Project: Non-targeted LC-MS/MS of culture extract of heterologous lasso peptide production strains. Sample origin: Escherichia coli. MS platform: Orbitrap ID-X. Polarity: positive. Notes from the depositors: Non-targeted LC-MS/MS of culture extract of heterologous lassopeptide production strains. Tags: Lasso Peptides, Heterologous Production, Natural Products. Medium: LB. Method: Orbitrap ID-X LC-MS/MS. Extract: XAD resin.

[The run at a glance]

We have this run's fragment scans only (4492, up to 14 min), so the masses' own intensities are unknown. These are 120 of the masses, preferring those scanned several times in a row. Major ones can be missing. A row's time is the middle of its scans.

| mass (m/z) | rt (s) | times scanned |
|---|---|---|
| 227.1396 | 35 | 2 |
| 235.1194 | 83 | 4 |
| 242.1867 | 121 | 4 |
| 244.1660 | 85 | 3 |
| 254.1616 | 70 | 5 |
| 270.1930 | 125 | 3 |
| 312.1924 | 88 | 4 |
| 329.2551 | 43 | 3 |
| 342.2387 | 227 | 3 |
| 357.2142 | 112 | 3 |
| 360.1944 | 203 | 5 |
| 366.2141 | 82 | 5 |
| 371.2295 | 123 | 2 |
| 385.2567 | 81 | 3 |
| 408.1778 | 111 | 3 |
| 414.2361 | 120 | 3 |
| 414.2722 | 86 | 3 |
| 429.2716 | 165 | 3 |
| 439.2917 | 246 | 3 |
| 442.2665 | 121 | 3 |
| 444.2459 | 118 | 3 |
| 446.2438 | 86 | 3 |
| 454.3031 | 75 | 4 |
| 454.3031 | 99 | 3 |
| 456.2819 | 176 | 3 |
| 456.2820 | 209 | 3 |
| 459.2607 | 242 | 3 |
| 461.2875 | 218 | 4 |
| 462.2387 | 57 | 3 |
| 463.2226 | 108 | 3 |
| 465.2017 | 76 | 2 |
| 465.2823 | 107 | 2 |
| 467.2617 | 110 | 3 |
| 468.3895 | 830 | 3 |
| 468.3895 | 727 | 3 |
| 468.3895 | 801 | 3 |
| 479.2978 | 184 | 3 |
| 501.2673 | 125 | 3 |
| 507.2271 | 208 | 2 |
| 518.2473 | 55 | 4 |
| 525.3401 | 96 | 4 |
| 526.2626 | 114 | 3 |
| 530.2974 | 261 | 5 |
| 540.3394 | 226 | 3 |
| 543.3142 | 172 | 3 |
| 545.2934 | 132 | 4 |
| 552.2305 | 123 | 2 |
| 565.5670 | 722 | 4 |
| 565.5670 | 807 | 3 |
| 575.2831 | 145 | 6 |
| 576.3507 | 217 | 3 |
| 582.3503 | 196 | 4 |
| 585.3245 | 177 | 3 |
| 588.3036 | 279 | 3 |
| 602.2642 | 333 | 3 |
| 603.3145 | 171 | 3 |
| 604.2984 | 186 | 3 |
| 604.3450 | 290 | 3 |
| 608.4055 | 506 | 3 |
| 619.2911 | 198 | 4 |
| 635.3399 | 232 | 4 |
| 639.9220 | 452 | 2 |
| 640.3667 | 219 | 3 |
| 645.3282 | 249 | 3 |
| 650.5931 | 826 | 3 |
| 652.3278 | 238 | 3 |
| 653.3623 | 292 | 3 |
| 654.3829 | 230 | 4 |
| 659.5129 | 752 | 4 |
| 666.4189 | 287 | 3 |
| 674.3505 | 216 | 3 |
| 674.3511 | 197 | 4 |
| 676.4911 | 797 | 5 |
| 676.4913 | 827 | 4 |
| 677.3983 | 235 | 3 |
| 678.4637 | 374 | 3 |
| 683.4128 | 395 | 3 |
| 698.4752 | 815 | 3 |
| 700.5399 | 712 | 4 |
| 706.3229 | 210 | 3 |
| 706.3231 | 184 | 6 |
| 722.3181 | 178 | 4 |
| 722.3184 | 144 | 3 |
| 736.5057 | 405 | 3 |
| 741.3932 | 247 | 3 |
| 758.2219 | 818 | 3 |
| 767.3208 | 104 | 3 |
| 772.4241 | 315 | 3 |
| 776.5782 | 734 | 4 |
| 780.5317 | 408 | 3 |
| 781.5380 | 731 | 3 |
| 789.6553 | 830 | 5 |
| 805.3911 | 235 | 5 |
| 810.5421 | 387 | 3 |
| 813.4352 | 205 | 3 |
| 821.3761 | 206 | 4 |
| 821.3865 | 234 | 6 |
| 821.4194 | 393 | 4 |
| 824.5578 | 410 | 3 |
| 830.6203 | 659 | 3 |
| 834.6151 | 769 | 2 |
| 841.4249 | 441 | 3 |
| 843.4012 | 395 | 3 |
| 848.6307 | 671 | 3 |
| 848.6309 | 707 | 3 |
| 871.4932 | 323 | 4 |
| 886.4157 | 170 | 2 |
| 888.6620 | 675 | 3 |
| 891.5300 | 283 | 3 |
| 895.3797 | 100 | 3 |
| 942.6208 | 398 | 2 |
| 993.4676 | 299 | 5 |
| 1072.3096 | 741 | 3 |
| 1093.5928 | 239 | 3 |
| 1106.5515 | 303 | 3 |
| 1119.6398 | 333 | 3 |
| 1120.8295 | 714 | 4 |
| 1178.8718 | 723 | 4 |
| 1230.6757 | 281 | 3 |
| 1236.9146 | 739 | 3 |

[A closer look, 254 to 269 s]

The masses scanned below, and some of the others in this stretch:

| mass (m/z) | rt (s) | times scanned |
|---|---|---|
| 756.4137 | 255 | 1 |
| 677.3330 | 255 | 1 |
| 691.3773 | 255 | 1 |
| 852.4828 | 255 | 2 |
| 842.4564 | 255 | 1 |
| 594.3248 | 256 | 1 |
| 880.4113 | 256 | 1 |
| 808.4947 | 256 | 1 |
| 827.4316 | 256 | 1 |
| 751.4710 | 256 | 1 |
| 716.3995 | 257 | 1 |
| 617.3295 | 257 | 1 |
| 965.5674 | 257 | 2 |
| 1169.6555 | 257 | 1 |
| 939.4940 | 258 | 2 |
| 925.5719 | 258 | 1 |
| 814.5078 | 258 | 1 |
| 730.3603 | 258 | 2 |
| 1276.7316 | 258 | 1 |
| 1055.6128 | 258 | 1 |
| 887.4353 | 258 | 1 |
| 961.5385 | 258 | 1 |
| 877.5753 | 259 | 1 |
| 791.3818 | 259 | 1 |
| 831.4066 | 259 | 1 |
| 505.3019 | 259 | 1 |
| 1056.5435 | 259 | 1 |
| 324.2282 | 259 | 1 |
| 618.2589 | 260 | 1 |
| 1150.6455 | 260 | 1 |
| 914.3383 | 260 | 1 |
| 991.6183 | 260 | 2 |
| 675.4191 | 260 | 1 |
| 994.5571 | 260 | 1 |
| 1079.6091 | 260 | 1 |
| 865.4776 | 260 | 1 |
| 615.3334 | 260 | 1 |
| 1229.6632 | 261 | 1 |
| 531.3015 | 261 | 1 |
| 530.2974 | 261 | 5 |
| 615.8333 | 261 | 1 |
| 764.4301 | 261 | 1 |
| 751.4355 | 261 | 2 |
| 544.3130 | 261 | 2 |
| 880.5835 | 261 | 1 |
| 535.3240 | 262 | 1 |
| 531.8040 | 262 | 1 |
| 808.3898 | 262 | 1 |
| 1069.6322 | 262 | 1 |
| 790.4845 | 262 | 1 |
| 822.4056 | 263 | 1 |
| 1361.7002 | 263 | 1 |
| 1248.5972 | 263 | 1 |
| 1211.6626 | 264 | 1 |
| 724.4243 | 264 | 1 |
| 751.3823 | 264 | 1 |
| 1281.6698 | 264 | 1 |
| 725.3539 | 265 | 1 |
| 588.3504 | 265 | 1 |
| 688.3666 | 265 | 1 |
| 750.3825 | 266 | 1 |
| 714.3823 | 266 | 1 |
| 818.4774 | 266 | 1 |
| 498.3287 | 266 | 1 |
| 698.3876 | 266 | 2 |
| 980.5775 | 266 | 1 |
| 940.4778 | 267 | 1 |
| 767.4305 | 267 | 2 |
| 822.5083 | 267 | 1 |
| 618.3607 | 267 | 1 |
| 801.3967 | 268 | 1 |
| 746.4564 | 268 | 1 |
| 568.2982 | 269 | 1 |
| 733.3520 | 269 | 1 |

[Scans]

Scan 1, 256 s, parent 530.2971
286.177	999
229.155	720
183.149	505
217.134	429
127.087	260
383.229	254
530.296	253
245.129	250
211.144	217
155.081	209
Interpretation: Likely formula C27H39N5O6 ([M+H]+, ion C27H40N5O6+). Class: Polypeptides.
Peak assignments: 530.296: C27H40N5O6+ precursor; 383.229: C18H31N4O5+ loss of C9H9NO; 286.177: C13H24N3O4+; 245.129: C14H17N2O2+; 229.155: C11H21N2O3+; 217.134: C13H17N2O+; 211.144: C11H19N2O2+; 183.149: C10H19N2O+; 155.081: C7H11N2O2+; 127.087: C6H11N2O+

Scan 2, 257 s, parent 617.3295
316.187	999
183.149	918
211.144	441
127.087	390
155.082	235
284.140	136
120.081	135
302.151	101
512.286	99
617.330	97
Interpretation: Likely formula C30H44N6O8 ([M+H]+, ion C30H45N6O8+). Class: Polypeptides.
Peak assignments: 617.330: C30H45N6O8+ precursor; 512.286: C27H38N5O5+ loss of C3H7NO3; 316.187: C14H26N3O5+; 302.151: C16H20N3O3+; 284.140: C16H18N3O2+; 211.144: C11H19N2O2+; 183.149: C10H19N2O+; 155.082: C7H11N2O2+; 127.087: C6H11N2O+; 120.081: C8H10N+
Possible structures for C30H44N6O8 [M+H]+ (probability): CC(C)CC(NC(=O)C1CCCN1C(=O)C(Cc1ccccc1)NC(=O)C1CCCN1C(=O)CN)C(=O)NC(CO)C(=O)O (in silico), p=8%; CCC(C)C(NC(=O)C1CCCN1C(=O)C(Cc1ccccc1)NC(=O)C1CCCN1C(=O)CN)C(=O)NC(CO)C(=O)O (in silico), p=8%; something else, p=84%

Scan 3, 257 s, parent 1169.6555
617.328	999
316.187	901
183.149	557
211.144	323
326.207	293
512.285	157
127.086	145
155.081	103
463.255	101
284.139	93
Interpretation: Small ions: 155.081 C7H11N2O2+, 127.086 C6H11N2O+. No confident formula. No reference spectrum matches.

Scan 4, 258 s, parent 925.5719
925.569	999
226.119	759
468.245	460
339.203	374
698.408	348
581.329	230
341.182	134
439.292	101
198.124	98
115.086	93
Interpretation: Likely formula C43H76N10O12 ([M+H]+, ion C43H77N10O12+).
Peak assignments: 925.569: C43H77N10O12+ precursor; 226.119: C10H16N3O3+; 198.124: C9H16N3O2+; 115.086: C5H11N2O+

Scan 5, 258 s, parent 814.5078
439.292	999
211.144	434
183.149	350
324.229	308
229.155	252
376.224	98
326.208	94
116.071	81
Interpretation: Ion formula probably C42H68N7O9+.
Peak assignments: 324.229: C17H30N3O3+; 229.155: C11H21N2O3+; 211.144: C11H19N2O2+; 183.149: C10H19N2O+; 116.071: C5H10NO2+

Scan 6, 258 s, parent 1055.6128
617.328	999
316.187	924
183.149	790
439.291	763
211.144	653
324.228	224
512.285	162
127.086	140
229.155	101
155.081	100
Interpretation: Small ions: 155.081 C7H11N2O2+, 127.086 C6H11N2O+. No confident formula. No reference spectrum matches.

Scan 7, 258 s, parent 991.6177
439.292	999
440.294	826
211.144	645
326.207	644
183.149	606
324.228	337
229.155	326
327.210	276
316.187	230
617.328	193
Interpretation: Likely formula C24H41N5O6 ([2M+H]+, ion C48H83N10O12+). Class: Polypeptides. This ion alone may not settle the call.
Peak assignments: 324.228: C17H30N3O3+; 229.155: C11H21N2O3+; 211.144: C11H19N2O2+; 183.149: C10H19N2O+

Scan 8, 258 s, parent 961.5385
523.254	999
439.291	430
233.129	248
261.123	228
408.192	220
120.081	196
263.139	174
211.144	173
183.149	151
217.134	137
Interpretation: Ion formula probably C50H73N8O11+.
Peak assignments: 263.139: C14H19N2O3+; 261.123: C14H17N2O3+; 233.129: C13H17N2O2+; 217.134: C13H17N2O+; 211.144: C11H19N2O2+; 183.149: C10H19N2O+; 120.081: C8H10N+

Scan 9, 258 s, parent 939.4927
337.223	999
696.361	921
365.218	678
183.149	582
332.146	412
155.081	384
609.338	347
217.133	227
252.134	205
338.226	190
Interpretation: Likely formula C45H66N10O12 ([M+H]+, ion C45H67N10O12+).
Peak assignments: 696.361: C36H50N5O9+; 252.134: C12H18N3O3+; 217.133: C13H17N2O+; 183.149: C10H19N2O+; 155.081: C7H11N2O2+

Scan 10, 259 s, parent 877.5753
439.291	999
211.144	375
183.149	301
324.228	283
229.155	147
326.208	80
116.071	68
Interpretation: Composition C44H77N8O10+; not identified further. Class: Polypeptides.
Peak assignments: 324.228: C17H30N3O3+; 229.155: C11H21N2O3+; 211.144: C11H19N2O2+; 183.149: C10H19N2O+; 116.071: C5H10NO2+

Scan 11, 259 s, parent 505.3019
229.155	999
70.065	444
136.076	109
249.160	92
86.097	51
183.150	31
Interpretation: [M+H]+ of C26H40N4O6; a weak lead is CCC(C)C(NC(=O)C1CCCN1C(=O)C(NC(=O)C(N)Cc1ccc(O)cc1)C(C)CC)C(=O)O or something close to it.
Peak assignments: 249.160: C14H21N2O2+; 229.155: C11H21N2O3+; 136.076: C8H10NO+; 86.097: C5H12N+; 70.065: C4H8N+

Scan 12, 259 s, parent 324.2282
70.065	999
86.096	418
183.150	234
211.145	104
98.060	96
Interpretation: Ion formula probably C17H30N3O3+. Possibly formed in the source.
Peak assignments: 211.145: C11H19N2O2+ loss of C6H11NO; 183.150: C10H19N2O+ loss of C7H11NO2; 98.060: C5H8NO+; 86.096: C5H12N+; 70.065: C4H8N+

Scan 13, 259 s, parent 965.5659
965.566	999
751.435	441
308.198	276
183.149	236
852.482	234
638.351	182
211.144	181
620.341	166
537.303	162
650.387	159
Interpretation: Likely formula C45H76N10O13 ([M+H]+, ion C45H77N10O13+). Class: Polypeptides.
Peak assignments: 965.566: C45H77N10O13+ precursor; 852.482: C39H66N9O12+ loss of C6H11NO; 308.198: C16H26N3O3+; 211.144: C11H19N2O2+; 183.149: C10H19N2O+
Possible structures for C45H76N10O13 [M+H]+ (probability): CCC(C)C(N)C(=O)N1CCCC1C(=O)N1CCCC1C(=O)NC(CC(C)C)C(=O)NC(C(=O)NC(CCC(N)=O)C(=O)NC(C(=O)N1CCCC1C(=O)NC(C(=O)O)C(C)C)C(C)O)C(C)O, p=51%; something else, p=49%

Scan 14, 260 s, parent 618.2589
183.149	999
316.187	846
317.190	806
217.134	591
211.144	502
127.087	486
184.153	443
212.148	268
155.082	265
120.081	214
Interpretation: Likely formula C29H39N5O8S ([M+H]+, ion C29H40N5O8S+). Class: Polypeptides. A better scan would help confirm this.
Peak assignments: 316.187: C14H26N3O5+; 217.134: C13H17N2O+; 211.144: C11H19N2O2+; 183.149: C10H19N2O+; 155.082: C7H11N2O2+; 127.087: C6H11N2O+; 120.081: C8H10N+
Possible structures for C29H39N5O8S [M+H]+ (probability): CS(=O)CCC(NC(=O)C1CCC(=O)N1)C(=O)N1CCCC1C(=O)NC(Cc1ccccc1)C(=O)N1CCCC1C(=O)O (in silico), p=12%; something else, p=88%

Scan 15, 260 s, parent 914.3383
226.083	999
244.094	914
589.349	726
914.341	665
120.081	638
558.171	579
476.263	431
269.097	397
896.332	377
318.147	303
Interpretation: Small ions: 120.081 C8H10N+. Often a marker: 120.081 (phenylalanine immonium); isomers are possible. No confident formula. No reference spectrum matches.

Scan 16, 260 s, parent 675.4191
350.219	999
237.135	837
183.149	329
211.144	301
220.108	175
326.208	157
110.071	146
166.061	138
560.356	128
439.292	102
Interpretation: Likely formula C33H54N8O7 ([M+H]+, ion C33H55N8O7+). Class: Polypeptides.
Peak assignments: 560.356: C28H46N7O5+ loss of C5H9NO2; 350.219: C17H28N5O3+; 237.135: C11H17N4O2+; 220.108: C11H14N3O2+; 211.144: C11H19N2O2+; 183.149: C10H19N2O+; 166.061: C7H8N3O2+; 110.071: C5H8N3+

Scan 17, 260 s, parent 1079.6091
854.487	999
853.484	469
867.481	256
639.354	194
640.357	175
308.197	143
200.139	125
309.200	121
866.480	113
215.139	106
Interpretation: Ion formula probably C49H83N12O15+.
Peak assignments: 308.197: C16H26N3O3+; 215.139: C10H19N2O3+; 200.139: C9H18N3O2+

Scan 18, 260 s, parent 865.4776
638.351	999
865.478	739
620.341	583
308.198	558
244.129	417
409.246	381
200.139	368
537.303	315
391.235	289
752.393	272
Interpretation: No confident formula. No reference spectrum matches.

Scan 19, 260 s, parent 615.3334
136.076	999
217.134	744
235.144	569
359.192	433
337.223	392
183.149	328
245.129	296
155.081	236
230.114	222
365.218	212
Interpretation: Small ions: 155.081 C7H11N2O2+, 136.076 C8H10NO+. Often a marker: 136.076 (tyrosine immonium); isomers are possible. No confident formula. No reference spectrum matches.

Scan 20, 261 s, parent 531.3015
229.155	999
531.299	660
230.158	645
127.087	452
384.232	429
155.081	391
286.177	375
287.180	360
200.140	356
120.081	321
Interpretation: Likely formula C27H39N5O6 ([M+H]+, ion C27H40N5O6+). Class: Polypeptides. The selected precursor is its M+1 isotope peak.

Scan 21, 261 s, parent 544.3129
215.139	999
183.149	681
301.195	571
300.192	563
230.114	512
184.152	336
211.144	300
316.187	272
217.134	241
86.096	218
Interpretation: Ion formula probably C28H42N5O6+.
Peak assignments: 316.187: C14H26N3O5+; 301.195: C23H25+; 300.192: C14H26N3O4+; 230.114: C9H16N3O4+; 217.134: C13H17N2O+; 215.139: C10H19N2O3+; 211.144: C11H19N2O2+; 183.149: C10H19N2O+; 86.096: C5H12N+

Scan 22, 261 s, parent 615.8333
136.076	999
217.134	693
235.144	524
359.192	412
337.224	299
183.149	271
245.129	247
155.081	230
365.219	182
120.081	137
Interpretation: Small ions: 155.081 C7H11N2O2+, 136.076 C8H10NO+, 120.081 C8H10N+. Often a marker: 136.076 (tyrosine immonium); isomers are possible. No confident formula. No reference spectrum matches.

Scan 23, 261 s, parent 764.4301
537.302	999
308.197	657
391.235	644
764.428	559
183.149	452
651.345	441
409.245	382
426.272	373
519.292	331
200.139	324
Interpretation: No confident formula. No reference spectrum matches.

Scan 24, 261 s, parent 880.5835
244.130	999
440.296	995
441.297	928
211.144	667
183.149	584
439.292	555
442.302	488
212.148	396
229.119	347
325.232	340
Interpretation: No confident formula. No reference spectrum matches.

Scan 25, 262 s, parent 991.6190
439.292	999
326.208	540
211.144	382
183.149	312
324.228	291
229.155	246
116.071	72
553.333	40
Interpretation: Ion formula probably C48H83N10O12+. This ion alone may not settle the call.
Peak assignments: 324.228: C17H30N3O3+; 229.155: C11H21N2O3+; 211.144: C11H19N2O2+; 183.149: C10H19N2O+; 116.071: C5H10NO2+

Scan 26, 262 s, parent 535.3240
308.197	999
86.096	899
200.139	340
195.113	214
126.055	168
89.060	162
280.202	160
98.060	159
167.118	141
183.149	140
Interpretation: Likely formula C26H42N6O6 ([M+H]+, ion C26H43N6O6+). Class: Carboxylic acids and derivatives.
Peak assignments: 308.197: C16H26N3O3+; 280.202: C15H26N3O2+; 200.139: C9H18N3O2+; 195.113: C10H15N2O2+; 183.149: C10H19N2O+; 167.118: C9H15N2O+; 126.055: C6H8NO2+; 98.060: C5H8NO+; 86.096: C5H12N+

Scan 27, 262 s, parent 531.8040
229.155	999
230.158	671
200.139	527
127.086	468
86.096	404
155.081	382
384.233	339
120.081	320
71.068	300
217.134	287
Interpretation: Small ions: 155.081 C7H11N2O2+, 127.086 C6H11N2O+, 120.081 C8H10N+, 86.096 C5H12N+. Often a marker: 120.081 (phenylalanine immonium), 86.096 (leucine or isoleucine immonium); isomers are possible. No confident formula. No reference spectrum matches.

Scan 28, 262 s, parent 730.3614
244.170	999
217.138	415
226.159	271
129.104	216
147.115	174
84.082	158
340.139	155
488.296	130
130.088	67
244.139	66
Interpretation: Likely formula C35H51N7O8S ([M+H]+, ion C35H52N7O8S+).
Peak assignments: 244.170: C16H22NO+; 226.159: C16H20N+; 217.138: C10H21N2OS+
Possible structures for C35H51N7O8S [M+H]+ (probability): CSCCC(NC(=O)C1CCC(=O)N1)C(=O)N1CCCC1C(=O)NC(Cc1ccccc1)C(=O)N1CCCC1C(=O)NC(CCCCN)C(=O)O (in silico), p=20%; something else, p=80%

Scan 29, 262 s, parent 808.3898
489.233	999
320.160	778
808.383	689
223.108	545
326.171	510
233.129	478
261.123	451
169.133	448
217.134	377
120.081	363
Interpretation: Likely formula C40H53N7O11 ([M+H]+, ion C40H54N7O11+). Class: Polypeptides.
Peak assignments: 808.383: C40H54N7O11+ precursor; 326.171: C15H24N3O5+; 320.160: C16H22N3O4+; 261.123: C14H17N2O3+; 233.129: C13H17N2O2+; 223.108: C11H15N2O3+; 217.134: C13H17N2O+; 169.133: C9H17N2O+; 120.081: C8H10N+
Possible structures for C40H53N7O11 [M+H]+ (probability): CC(C)C(NC(=O)C1CCCN1C(=O)C(N)Cc1ccc(O)cc1)C(=O)NC(CCC(=O)O)C(=O)N1CCCC1C(=O)NC(Cc1ccccc1)C(=O)NCC(=O)O (in silico), p=13%; something else, p=87%

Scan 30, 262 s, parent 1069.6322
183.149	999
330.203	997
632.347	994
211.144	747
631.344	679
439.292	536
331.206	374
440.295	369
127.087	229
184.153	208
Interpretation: Small ions: 127.087 C6H11N2O+. No confident formula. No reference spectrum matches.

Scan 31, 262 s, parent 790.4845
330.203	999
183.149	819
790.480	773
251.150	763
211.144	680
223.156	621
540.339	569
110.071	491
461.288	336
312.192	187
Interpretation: Small ions: 110.071 C5H8N3+. Often a marker: 110.071 (histidine immonium); isomers are possible. No confident formula. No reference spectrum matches.

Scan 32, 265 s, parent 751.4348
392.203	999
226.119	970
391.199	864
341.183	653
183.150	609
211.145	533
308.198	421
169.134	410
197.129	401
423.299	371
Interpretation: Likely formula C35H58N8O10 ([M+H]+, ion C35H59N8O10+). A better scan would help confirm this.
Peak assignments: 391.199: C20H23N8O+; 226.119: C10H16N3O3+; 211.145: C11H19N2O2+; 197.129: C10H17N2O2+; 183.150: C10H19N2O+; 169.134: C9H17N2O+

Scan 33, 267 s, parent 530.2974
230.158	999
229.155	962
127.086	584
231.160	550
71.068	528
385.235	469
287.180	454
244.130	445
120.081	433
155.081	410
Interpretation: Ion formula probably C27H40N5O6+.
Peak assignments: 385.235: C22H31N3O3+•; 287.180: C22H23+; 244.130: C10H18N3O4+; 231.160: C13H19N4+; 229.155: C11H21N2O3+; 155.081: C7H11N2O2+; 127.086: C6H11N2O+; 120.081: C8H10N+

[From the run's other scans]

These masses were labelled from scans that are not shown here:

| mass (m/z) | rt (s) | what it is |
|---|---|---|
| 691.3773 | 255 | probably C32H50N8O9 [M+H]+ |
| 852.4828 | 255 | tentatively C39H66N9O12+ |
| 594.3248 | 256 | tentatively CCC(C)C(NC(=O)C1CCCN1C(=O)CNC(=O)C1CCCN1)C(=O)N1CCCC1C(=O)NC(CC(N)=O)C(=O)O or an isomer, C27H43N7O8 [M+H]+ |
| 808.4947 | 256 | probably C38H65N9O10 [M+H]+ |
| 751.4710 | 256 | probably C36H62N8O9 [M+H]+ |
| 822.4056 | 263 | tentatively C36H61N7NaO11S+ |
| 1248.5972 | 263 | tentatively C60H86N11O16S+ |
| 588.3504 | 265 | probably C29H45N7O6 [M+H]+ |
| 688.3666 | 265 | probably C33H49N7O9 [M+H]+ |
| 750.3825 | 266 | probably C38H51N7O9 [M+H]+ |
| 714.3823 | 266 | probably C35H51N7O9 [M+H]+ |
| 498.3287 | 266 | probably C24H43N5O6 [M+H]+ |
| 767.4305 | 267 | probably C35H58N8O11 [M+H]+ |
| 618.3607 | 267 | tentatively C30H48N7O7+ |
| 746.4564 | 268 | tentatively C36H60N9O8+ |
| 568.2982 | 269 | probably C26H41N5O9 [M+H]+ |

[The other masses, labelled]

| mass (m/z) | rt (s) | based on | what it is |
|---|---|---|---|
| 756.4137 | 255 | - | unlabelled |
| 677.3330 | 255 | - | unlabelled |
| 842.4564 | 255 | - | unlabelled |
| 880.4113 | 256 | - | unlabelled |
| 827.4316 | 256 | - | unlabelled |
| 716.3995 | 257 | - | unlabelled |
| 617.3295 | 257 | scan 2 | probably C30H44N6O8 [M+H]+ |
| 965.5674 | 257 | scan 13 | probably C45H76N10O13 [M+H]+ |
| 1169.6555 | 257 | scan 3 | unlabelled |
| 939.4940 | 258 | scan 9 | probably C45H66N10O12 [M+H]+ |
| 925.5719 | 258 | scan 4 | probably C43H76N10O12 [M+H]+ |
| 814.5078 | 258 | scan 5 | tentatively C42H68N7O9+ |
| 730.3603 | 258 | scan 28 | probably C35H51N7O8S [M+H]+ |
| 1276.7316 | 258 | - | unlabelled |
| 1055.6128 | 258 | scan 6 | unlabelled |
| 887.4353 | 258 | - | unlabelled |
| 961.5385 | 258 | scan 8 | tentatively C50H73N8O11+ |
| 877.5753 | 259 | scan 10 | C44H77N8O10+ |
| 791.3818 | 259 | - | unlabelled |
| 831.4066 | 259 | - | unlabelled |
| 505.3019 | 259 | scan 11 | tentatively CCC(C)C(NC(=O)C1CCCN1C(=O)C(NC(=O)C(N)Cc1ccc(O)cc1)C(C)CC)C(=O)O or an isomer, C26H40N4O6 [M+H]+ |
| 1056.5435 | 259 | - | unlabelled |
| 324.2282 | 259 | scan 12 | tentatively C17H30N3O3+ |
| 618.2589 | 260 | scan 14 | probably C29H39N5O8S [M+H]+ |
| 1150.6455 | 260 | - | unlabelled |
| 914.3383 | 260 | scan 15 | unlabelled |
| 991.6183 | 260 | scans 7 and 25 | probably C24H41N5O6 [2M+H]+ |
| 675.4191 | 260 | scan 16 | probably C33H54N8O7 [M+H]+ |
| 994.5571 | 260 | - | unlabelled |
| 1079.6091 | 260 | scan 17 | tentatively C49H83N12O15+ |
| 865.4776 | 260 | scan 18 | unlabelled |
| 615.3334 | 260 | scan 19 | unlabelled |
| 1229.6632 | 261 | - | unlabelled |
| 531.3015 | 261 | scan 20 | perhaps an isotope peak of C27H40N5O6+ |
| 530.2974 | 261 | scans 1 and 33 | probably C27H39N5O6 [M+H]+ |
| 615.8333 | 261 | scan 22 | unlabelled |
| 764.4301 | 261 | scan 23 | unlabelled |
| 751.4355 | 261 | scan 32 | probably C35H58N8O10 [M+H]+ |
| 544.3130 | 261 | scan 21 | tentatively C28H42N5O6+ |
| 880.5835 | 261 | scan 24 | unlabelled |
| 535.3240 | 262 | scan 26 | probably C26H42N6O6 [M+H]+ |
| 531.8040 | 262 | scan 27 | unlabelled |
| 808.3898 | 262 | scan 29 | probably C40H53N7O11 [M+H]+ |
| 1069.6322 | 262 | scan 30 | unlabelled |
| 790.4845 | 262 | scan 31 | unlabelled |
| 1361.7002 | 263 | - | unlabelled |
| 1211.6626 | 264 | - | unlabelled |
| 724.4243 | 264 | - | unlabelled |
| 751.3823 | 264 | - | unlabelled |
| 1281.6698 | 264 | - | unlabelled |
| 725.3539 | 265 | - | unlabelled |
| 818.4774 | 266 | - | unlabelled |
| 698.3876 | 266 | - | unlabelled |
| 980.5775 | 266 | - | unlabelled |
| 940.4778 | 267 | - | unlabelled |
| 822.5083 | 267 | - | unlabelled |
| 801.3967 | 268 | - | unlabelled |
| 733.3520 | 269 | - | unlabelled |